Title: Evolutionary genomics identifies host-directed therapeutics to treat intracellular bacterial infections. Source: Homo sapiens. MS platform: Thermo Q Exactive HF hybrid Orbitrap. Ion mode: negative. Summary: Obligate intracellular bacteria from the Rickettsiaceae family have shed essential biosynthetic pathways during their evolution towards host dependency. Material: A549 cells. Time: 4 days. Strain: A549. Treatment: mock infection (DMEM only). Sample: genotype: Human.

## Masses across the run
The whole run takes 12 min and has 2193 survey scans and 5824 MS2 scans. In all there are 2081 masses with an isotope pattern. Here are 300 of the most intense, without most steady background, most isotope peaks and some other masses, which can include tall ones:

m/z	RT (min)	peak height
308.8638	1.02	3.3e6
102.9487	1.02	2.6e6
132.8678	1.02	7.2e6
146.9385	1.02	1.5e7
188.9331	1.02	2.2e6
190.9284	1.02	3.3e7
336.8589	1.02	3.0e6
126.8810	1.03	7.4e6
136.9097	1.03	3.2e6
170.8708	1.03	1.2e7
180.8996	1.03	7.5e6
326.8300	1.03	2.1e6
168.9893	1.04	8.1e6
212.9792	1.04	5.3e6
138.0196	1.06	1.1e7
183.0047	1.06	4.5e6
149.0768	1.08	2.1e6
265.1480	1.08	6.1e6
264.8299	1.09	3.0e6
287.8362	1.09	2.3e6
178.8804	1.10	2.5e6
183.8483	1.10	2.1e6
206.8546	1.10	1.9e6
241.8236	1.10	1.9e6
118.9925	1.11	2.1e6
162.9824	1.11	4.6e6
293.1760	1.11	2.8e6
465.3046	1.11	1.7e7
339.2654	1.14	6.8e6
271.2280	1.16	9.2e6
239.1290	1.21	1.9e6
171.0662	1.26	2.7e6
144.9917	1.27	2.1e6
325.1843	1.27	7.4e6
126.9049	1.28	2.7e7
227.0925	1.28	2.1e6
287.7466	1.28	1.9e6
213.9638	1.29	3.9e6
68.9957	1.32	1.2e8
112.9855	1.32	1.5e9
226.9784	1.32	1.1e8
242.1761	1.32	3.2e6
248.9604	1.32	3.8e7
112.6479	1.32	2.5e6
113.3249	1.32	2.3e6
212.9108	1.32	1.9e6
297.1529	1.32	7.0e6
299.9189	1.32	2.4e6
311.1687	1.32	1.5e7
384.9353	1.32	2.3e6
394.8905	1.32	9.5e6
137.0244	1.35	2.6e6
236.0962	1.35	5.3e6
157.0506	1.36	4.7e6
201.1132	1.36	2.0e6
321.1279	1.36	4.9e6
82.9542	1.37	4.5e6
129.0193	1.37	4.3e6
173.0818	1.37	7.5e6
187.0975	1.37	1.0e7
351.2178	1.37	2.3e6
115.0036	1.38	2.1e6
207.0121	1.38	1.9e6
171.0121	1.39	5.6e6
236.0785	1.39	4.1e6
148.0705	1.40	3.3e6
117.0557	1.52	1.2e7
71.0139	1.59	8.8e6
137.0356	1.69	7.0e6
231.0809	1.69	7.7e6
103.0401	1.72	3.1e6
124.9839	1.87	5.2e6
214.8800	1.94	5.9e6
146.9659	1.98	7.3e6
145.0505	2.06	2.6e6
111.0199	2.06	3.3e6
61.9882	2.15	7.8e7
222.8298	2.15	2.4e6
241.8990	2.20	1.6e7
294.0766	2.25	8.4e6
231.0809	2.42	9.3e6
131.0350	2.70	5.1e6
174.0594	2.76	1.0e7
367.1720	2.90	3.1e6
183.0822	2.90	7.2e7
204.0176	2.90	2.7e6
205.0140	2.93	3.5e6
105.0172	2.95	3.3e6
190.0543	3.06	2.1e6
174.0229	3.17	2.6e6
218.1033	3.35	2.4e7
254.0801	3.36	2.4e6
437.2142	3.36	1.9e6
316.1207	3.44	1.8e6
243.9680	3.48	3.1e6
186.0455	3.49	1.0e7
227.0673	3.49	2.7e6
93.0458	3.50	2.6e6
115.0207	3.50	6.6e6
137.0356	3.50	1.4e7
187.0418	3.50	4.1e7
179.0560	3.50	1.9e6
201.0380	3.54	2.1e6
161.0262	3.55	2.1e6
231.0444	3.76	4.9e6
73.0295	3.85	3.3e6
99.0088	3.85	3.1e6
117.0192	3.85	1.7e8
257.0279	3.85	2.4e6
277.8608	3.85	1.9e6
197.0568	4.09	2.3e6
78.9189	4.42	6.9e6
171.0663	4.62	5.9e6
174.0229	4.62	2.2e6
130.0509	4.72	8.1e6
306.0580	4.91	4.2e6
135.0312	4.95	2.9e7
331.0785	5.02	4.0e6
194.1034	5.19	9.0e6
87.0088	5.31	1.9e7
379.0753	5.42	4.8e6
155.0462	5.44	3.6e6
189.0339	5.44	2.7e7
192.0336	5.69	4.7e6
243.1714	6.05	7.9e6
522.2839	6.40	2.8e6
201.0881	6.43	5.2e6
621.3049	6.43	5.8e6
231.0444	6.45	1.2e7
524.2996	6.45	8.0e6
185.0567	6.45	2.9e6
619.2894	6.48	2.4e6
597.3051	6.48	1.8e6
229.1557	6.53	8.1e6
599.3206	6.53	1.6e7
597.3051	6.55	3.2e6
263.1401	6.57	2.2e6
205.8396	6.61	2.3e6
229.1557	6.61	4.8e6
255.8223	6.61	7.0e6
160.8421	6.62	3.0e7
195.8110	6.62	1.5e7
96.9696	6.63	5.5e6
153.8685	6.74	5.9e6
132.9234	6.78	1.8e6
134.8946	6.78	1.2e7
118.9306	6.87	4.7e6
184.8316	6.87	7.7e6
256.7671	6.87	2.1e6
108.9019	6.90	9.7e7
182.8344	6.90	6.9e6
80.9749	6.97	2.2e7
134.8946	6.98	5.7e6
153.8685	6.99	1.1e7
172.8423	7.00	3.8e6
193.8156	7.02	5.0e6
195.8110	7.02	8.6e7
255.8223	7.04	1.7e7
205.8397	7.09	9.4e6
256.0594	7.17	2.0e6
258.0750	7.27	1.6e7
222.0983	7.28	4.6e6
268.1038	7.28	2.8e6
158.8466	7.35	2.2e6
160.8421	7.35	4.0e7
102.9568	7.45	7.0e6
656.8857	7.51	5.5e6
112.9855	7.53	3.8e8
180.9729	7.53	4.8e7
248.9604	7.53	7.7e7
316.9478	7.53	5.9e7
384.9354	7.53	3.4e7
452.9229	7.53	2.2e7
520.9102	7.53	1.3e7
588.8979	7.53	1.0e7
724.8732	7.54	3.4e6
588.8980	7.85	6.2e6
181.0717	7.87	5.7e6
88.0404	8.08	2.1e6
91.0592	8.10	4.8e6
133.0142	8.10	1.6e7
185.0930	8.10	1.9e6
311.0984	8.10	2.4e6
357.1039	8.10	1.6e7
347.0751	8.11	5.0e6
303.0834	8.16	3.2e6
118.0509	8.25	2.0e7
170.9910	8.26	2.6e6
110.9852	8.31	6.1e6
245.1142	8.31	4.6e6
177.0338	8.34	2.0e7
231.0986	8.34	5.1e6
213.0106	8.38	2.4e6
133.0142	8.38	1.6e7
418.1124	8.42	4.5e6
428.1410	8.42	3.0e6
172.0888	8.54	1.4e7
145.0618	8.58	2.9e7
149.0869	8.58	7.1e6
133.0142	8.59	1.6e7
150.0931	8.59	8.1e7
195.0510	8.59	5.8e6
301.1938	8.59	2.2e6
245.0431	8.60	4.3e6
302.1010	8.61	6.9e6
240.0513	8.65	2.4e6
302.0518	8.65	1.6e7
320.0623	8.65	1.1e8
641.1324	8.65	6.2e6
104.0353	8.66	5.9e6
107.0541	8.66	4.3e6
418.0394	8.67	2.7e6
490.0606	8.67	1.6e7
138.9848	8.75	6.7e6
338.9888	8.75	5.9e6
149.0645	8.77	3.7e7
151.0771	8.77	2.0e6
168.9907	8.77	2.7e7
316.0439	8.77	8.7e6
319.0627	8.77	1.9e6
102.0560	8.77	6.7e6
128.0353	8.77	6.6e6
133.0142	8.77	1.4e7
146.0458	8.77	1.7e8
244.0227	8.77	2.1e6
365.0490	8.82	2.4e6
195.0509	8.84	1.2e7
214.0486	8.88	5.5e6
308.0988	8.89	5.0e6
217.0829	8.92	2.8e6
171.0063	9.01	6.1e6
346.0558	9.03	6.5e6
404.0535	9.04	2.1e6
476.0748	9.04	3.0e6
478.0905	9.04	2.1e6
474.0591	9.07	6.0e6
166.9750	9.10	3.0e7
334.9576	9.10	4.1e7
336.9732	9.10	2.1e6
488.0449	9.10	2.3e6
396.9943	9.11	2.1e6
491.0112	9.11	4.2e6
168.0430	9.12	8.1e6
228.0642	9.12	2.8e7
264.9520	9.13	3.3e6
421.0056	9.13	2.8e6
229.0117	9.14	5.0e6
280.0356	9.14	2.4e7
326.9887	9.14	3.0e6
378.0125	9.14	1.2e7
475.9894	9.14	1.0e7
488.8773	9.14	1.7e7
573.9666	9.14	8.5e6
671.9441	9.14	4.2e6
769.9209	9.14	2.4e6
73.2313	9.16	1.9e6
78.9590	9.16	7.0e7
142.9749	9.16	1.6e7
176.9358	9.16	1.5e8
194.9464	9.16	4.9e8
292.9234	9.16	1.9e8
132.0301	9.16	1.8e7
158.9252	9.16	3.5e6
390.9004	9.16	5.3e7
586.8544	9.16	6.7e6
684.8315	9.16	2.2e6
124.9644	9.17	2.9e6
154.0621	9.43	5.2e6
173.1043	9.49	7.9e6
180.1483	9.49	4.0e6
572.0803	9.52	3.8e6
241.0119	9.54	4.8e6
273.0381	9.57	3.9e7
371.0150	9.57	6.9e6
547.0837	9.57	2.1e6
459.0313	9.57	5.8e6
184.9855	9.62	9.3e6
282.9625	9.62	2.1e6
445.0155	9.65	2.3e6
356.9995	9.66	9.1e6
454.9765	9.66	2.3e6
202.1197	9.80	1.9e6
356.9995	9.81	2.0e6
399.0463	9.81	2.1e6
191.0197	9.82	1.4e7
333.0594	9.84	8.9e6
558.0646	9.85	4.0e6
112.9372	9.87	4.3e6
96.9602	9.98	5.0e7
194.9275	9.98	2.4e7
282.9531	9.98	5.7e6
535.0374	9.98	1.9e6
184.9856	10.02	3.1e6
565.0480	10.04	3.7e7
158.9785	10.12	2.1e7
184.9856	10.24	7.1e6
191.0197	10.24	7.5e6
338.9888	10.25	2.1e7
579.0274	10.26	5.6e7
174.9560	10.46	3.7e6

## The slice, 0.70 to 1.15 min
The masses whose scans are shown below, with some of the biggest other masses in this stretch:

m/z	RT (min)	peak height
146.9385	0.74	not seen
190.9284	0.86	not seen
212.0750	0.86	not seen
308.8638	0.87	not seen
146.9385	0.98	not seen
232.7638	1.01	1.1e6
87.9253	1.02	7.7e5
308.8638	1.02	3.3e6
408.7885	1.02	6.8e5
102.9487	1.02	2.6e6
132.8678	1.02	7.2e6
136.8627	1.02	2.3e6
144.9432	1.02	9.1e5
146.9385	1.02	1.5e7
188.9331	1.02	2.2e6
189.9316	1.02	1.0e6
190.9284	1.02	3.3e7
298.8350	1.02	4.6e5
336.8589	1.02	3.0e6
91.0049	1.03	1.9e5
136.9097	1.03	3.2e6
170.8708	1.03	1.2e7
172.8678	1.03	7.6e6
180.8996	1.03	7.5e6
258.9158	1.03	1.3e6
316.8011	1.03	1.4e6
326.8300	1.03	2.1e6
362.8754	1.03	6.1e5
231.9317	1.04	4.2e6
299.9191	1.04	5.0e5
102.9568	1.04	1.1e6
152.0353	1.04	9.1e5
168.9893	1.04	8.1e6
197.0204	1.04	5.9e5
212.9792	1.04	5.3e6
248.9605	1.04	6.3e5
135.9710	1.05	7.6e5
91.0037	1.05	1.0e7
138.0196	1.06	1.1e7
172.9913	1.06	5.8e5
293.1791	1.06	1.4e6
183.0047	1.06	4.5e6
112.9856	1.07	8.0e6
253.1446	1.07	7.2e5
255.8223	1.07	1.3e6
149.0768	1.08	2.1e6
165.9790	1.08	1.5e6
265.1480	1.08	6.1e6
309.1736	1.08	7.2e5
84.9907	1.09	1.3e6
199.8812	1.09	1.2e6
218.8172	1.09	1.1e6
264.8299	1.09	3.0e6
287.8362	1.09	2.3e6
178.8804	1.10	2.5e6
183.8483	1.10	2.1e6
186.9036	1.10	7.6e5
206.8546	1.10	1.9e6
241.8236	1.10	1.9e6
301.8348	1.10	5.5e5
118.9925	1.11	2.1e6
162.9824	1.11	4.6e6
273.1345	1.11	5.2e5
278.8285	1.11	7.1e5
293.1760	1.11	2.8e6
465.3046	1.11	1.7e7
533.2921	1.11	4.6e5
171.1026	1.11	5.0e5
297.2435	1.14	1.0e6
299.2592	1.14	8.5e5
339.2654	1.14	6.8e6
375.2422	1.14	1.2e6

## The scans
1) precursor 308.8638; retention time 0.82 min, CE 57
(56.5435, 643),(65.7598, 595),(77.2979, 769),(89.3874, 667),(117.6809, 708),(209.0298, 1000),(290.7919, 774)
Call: Likely inorganic or metal-containing ion. A better scan would help confirm this. (p = 0.78)

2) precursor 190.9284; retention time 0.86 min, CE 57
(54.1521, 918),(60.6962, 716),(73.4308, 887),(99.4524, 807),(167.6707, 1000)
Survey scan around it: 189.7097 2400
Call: Likely inorganic or metal-containing ion. A better scan would help confirm this. (p = 0.78)

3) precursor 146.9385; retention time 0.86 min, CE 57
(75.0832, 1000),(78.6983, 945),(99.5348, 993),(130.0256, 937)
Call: Likely inorganic or metal-containing ion. A better scan would help confirm this. (p = 0.65)

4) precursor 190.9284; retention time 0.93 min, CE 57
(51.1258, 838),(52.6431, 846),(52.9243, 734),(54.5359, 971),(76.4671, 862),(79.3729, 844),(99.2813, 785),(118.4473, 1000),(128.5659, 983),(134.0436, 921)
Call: Likely inorganic or metal-containing ion. A better scan would help confirm this. (p = 0.77)

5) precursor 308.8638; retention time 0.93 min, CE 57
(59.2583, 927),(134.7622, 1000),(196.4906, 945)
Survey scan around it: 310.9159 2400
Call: Likely inorganic or metal-containing ion. A better scan would help confirm this. (p = 0.78)

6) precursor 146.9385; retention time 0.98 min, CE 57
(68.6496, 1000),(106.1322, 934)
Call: Likely inorganic or metal-containing ion. A better scan would help confirm this. (p = 0.77)

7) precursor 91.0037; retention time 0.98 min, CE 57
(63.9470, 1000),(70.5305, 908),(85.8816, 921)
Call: Best ion formula, uncertain: C2H3O4-. A better scan would help confirm this. Some main peaks are unassigned, so the spectrum may be mixed.

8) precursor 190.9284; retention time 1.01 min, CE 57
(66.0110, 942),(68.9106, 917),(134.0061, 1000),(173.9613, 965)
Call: Likely inorganic or metal-containing ion. A better scan would help confirm this. (p = 0.78)

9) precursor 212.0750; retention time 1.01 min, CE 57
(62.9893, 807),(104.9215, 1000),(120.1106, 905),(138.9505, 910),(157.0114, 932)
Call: Best ion formula, uncertain: C10H14NO2S-. Some main peaks are unassigned, so the spectrum may be mixed.

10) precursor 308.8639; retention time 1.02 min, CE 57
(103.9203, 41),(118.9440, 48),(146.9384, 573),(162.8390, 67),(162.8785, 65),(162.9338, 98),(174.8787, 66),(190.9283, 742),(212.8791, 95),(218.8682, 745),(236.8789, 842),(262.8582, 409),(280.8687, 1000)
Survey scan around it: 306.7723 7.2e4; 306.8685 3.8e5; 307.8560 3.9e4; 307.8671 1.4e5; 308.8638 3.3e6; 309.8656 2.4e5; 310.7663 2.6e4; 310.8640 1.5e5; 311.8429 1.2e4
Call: Likely inorganic or metal-containing ion. (p = 0.80)

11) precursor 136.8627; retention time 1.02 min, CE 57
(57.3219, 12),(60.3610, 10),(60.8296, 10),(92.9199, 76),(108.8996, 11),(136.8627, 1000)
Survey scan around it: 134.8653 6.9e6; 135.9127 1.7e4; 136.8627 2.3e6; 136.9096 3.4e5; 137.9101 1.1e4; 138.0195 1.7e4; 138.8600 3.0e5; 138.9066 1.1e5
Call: Likely inorganic or metal-containing ion. A better scan would help confirm this. (p = 0.78)

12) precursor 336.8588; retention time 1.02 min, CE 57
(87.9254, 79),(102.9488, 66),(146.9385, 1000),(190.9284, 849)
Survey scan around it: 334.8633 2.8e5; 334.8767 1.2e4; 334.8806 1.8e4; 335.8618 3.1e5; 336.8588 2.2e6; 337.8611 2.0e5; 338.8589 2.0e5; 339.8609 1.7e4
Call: Likely inorganic or metal-containing ion. (p = 0.80)

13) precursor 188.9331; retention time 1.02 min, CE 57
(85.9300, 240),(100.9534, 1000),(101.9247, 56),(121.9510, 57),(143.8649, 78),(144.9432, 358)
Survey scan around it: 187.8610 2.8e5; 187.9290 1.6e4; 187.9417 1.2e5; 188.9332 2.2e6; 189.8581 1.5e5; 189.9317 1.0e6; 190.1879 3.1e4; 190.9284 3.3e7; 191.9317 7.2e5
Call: Likely inorganic or metal-containing ion. (p = 0.80)

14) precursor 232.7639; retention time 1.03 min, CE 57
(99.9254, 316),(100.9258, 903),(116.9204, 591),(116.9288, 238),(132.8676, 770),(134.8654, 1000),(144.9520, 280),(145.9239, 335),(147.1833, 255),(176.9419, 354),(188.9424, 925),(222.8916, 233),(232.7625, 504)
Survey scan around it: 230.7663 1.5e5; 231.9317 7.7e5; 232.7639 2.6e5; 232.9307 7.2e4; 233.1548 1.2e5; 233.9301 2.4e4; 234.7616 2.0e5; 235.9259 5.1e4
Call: Likely inorganic or metal-containing ion. (p = 0.80)

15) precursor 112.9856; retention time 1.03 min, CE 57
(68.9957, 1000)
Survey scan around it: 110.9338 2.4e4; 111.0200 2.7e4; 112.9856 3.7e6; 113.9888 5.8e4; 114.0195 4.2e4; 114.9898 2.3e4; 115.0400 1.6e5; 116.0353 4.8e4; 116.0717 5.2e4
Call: [M-H]- of C2HF3O2; a weak lead is Trifluoroacetic acid, O=C(O)C(F)(F)F or something close to it. (p = 0.52). Class: Carboxylic acids and derivatives.
Structure candidates for C2HF3O2 [M-H]-, most likely first:
  Trifluoroacetic acid, O=C(O)C(F)(F)F: 48%
  something else: 52%
Peak formulas, by exact mass:
  68.9957: CF3-

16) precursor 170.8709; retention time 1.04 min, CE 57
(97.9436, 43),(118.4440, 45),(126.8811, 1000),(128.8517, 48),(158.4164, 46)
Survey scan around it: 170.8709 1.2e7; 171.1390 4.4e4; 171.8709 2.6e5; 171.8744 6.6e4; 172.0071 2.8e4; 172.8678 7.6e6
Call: Likely inorganic or metal-containing ion. A better scan would help confirm this. (p = 0.78)

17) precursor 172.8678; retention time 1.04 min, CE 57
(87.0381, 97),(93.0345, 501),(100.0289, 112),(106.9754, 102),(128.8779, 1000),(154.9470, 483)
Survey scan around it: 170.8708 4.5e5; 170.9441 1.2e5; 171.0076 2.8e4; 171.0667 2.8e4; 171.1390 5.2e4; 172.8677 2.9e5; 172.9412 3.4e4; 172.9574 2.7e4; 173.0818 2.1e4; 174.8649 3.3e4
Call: Likely inorganic or metal-containing ion. (p = 0.80)

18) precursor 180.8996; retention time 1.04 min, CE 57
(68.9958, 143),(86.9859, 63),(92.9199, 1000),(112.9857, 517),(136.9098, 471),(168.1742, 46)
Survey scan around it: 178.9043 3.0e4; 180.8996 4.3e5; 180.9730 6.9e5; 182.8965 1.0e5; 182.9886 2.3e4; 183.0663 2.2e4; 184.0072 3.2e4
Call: Likely inorganic or metal-containing ion. A better scan would help confirm this. (p = 0.78) The spectrum may be mixed.

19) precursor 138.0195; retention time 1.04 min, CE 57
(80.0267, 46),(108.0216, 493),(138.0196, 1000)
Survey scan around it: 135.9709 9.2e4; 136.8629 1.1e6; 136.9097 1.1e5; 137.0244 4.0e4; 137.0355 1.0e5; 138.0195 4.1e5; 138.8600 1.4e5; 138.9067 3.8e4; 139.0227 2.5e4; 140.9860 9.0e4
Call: C6H4NO3-; most likely C6H5NO3 as [M-H]-. No structure assigned.

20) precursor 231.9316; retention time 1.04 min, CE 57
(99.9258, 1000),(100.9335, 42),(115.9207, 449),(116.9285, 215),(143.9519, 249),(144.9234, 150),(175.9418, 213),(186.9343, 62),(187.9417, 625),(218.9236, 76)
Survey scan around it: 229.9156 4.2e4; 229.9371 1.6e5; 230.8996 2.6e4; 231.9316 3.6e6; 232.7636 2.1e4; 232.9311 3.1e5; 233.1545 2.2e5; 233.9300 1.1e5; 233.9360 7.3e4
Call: Likely inorganic or metal-containing ion. (p = 0.80)

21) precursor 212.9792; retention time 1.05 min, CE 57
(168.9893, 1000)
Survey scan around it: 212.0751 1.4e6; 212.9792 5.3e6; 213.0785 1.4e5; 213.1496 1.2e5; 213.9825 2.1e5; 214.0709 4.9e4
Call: PFBA, O=C(O)C(F)(F)C(F)(F)C(F)(F)F; C4HF7O2, [M-H]-. No standard was run. (p = 0.94). Class: Alkyl halides.
Structure candidates for C4HF7O2 [M-H]-, most likely first:
  PFBA, O=C(O)C(F)(F)C(F)(F)C(F)(F)F: 94%
  something else: 6%
Peak formulas, by exact mass:
  168.9893: C3F7-

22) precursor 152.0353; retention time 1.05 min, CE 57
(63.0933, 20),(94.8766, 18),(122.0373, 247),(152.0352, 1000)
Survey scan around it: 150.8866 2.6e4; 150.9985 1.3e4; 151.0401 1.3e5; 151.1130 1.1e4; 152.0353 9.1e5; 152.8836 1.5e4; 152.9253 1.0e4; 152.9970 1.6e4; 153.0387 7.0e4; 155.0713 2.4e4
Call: C7H6NO3-; most likely C7H7NO3 as [M-H]-. No structure assigned.

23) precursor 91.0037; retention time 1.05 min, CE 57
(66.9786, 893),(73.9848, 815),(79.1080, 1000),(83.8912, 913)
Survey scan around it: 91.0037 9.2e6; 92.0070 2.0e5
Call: Best ion formula, uncertain: C2H3O4-. Some main peaks are unassigned, so the spectrum may be mixed.

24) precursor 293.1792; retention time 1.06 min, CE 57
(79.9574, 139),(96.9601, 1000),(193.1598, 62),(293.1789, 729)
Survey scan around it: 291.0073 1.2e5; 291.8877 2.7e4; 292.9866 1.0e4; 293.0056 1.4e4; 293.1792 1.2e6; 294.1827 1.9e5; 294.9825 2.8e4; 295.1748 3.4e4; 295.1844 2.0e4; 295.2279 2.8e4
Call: [M-H]- of C14H30O4S; a weak lead is Myristyl sulfate, CCCCCCCCCCCCCCOS(=O)(=O)O or something close to it. (p = 0.56). Class: Organic sulfuric acids and derivatives.
Peak formulas, by exact mass:
  96.9601: HO4S-
  193.1598: C13H21O-
  293.1789: precursor

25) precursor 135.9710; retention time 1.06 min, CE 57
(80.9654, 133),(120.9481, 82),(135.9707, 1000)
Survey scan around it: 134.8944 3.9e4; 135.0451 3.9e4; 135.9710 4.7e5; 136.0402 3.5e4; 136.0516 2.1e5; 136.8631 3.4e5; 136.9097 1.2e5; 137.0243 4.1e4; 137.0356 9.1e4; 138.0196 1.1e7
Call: C2H2NO4S-; most likely C2H3NO4S as [M-H]-. No structure assigned. A better scan would help confirm this. (p = 0.92).
Structure candidates for C2H3NO4S [M-H]-, most likely first:
  isocyanatomethanesulfonic acid, O=C=NCS(=O)(=O)O: 17%
  O=C1COS(=O)(=O)N1 (in silico): 4%
  something else: 79%
Peak formulas, by exact mass:
  80.9654: HO3S-
  135.9707: precursor

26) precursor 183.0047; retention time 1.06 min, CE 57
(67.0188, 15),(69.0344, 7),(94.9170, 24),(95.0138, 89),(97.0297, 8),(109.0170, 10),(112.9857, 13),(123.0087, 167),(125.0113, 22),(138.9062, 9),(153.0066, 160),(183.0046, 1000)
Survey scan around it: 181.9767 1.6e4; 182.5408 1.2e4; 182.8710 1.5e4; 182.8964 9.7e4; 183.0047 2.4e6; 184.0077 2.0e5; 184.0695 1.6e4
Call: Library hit: 2,4-Dinitrophenol; C6H4N2O5; [M-H]-; O=[N+]([O-])c1ccc(O)c([N+](=O)[O-])c1. Compound class: Phenols.
Peak formulas, by exact mass:
  67.0188: C4H3O-
  95.0138: C5H3O2-
  183.0046: precursor

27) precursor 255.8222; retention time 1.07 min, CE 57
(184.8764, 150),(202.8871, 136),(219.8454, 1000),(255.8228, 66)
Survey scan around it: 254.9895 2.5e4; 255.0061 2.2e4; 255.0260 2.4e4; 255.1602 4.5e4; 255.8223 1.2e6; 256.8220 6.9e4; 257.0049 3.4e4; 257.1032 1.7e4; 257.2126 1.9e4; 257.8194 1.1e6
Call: Likely inorganic or metal-containing ion. (p = 0.80)

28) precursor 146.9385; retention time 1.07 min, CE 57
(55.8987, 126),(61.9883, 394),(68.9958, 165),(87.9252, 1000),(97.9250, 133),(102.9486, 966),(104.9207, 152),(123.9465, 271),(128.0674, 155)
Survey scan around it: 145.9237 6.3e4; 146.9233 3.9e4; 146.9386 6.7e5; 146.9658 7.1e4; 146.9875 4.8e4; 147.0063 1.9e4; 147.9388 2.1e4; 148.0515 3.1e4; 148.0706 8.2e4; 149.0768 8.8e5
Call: Reads as iron adduct ion (FeC2H3O4-). (p = 0.96)

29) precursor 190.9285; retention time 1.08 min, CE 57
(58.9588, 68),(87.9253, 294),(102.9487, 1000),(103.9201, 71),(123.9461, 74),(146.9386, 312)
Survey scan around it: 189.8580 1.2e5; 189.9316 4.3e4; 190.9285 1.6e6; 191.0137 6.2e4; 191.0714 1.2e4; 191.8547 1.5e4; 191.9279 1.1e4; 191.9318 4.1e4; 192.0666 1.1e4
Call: Likely inorganic or metal-containing ion. (p = 0.80)

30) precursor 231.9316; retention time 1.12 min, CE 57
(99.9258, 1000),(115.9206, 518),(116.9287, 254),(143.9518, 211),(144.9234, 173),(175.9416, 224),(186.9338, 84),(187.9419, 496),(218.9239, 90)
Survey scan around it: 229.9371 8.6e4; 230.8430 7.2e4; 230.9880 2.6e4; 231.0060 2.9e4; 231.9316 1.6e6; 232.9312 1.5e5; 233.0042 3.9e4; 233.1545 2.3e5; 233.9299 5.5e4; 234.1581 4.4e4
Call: Likely inorganic or metal-containing ion. (p = 0.80)

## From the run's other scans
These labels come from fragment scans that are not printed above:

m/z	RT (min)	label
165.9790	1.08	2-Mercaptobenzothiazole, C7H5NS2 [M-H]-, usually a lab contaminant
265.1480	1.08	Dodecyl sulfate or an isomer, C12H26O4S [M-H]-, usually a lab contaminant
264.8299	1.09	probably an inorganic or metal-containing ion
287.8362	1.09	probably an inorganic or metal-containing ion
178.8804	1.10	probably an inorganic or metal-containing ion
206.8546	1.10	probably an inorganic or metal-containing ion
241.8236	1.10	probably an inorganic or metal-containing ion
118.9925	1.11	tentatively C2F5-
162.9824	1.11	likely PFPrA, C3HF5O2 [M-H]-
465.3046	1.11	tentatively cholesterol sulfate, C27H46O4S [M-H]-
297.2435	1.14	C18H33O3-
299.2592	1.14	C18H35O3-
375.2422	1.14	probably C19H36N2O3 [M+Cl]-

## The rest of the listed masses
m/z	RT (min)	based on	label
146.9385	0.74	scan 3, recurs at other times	probably an inorganic or metal-containing ion (not in the survey scan, so doubtful) (perhaps background, or a peak's tail)
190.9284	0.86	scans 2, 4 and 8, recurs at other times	probably an inorganic or metal-containing ion (not in the survey scan, so doubtful) (perhaps background, or a peak's tail)
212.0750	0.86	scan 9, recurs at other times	tentatively C10H14NO2S- (the spectrum may be mixed) (not in the survey scan, so doubtful) (perhaps background, or a peak's tail)
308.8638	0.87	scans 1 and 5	probably an inorganic or metal-containing ion (not in the survey scan, so doubtful)
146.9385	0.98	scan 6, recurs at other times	probably an inorganic or metal-containing ion (not in the survey scan, so doubtful) (perhaps background, or a peak's tail)
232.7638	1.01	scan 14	probably an inorganic or metal-containing ion
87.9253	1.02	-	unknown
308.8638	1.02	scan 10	probably an inorganic or metal-containing ion
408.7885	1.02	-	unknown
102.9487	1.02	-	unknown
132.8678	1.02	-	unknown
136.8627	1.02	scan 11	probably an inorganic or metal-containing ion
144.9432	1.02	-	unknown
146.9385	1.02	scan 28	probably an iron adduct ion
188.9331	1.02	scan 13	probably an inorganic or metal-containing ion
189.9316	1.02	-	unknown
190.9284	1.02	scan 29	probably an inorganic or metal-containing ion
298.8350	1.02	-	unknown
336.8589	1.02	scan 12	probably an inorganic or metal-containing ion
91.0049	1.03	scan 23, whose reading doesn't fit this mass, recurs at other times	unknown (perhaps background, or a peak's tail)
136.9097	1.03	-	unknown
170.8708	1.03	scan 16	probably an inorganic or metal-containing ion
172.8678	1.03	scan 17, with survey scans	probably an isotope peak of 170.8708
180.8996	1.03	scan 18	probably an inorganic or metal-containing ion
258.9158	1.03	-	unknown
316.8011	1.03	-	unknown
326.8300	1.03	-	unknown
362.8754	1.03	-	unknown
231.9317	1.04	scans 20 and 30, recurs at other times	probably an inorganic or metal-containing ion (perhaps background, or a peak's tail)
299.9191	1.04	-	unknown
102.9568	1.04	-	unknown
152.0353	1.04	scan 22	probably C7H7NO3 [M-H]-
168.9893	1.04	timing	probably an in-source fragment of the molecule that gives 212.9792 (PFBA), usually a lab contaminant
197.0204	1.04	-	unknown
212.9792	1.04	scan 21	PFBA, C4HF7O2 [M-H]-, usually a lab contaminant
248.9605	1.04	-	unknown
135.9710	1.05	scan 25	probably C2H3NO4S [M-H]-
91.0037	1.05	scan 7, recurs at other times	tentatively C2H3O4- (the spectrum may be mixed) (perhaps background, or a peak's tail)
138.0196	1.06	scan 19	probably C6H5NO3 [M-H]-
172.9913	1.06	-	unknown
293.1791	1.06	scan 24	tentatively Myristyl sulfate or an isomer, C14H30O4S [M-H]-, usually a lab contaminant
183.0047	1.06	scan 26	putatively 2,4-Dinitrophenol, C6H4N2O5 [M-H]-
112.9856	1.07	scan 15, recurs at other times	tentatively Trifluoroacetic acid or an isomer, C2HF3O2 [M-H]-, usually a lab contaminant (perhaps background, or a peak's tail)
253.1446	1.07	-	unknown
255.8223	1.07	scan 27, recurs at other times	probably an inorganic or metal-containing ion (perhaps background, or a peak's tail)
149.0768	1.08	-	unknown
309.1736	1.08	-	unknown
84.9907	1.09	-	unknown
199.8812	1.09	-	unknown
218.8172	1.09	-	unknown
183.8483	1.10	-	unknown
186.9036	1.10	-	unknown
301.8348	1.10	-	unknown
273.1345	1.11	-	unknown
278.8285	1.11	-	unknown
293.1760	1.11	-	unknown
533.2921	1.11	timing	probably [M-H+HCOONa]- of the molecule that gives 465.3046 (tentatively cholesterol sulfate)
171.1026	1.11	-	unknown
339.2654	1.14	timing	probably [M-H]- of the molecule that gives 375.2422 (C19H36N2O3)

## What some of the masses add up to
- At 1.04 min, 2 masses probably come from one molecule, PFBA (C4HF7O2), usually a lab contaminant: 212.9792 [M-H]- and 168.9893 fragment.
- At 1.11 min, 2 masses probably come from one molecule, tentatively cholesterol sulfate (C27H46O4S): 465.3046 [M-H]- and 533.2921 [M-H+HCOONa]-.
- At 1.14 min, 2 masses probably come from one molecule, C19H36N2O3: 375.2422 [M+Cl]- and 339.2654 [M-H]-.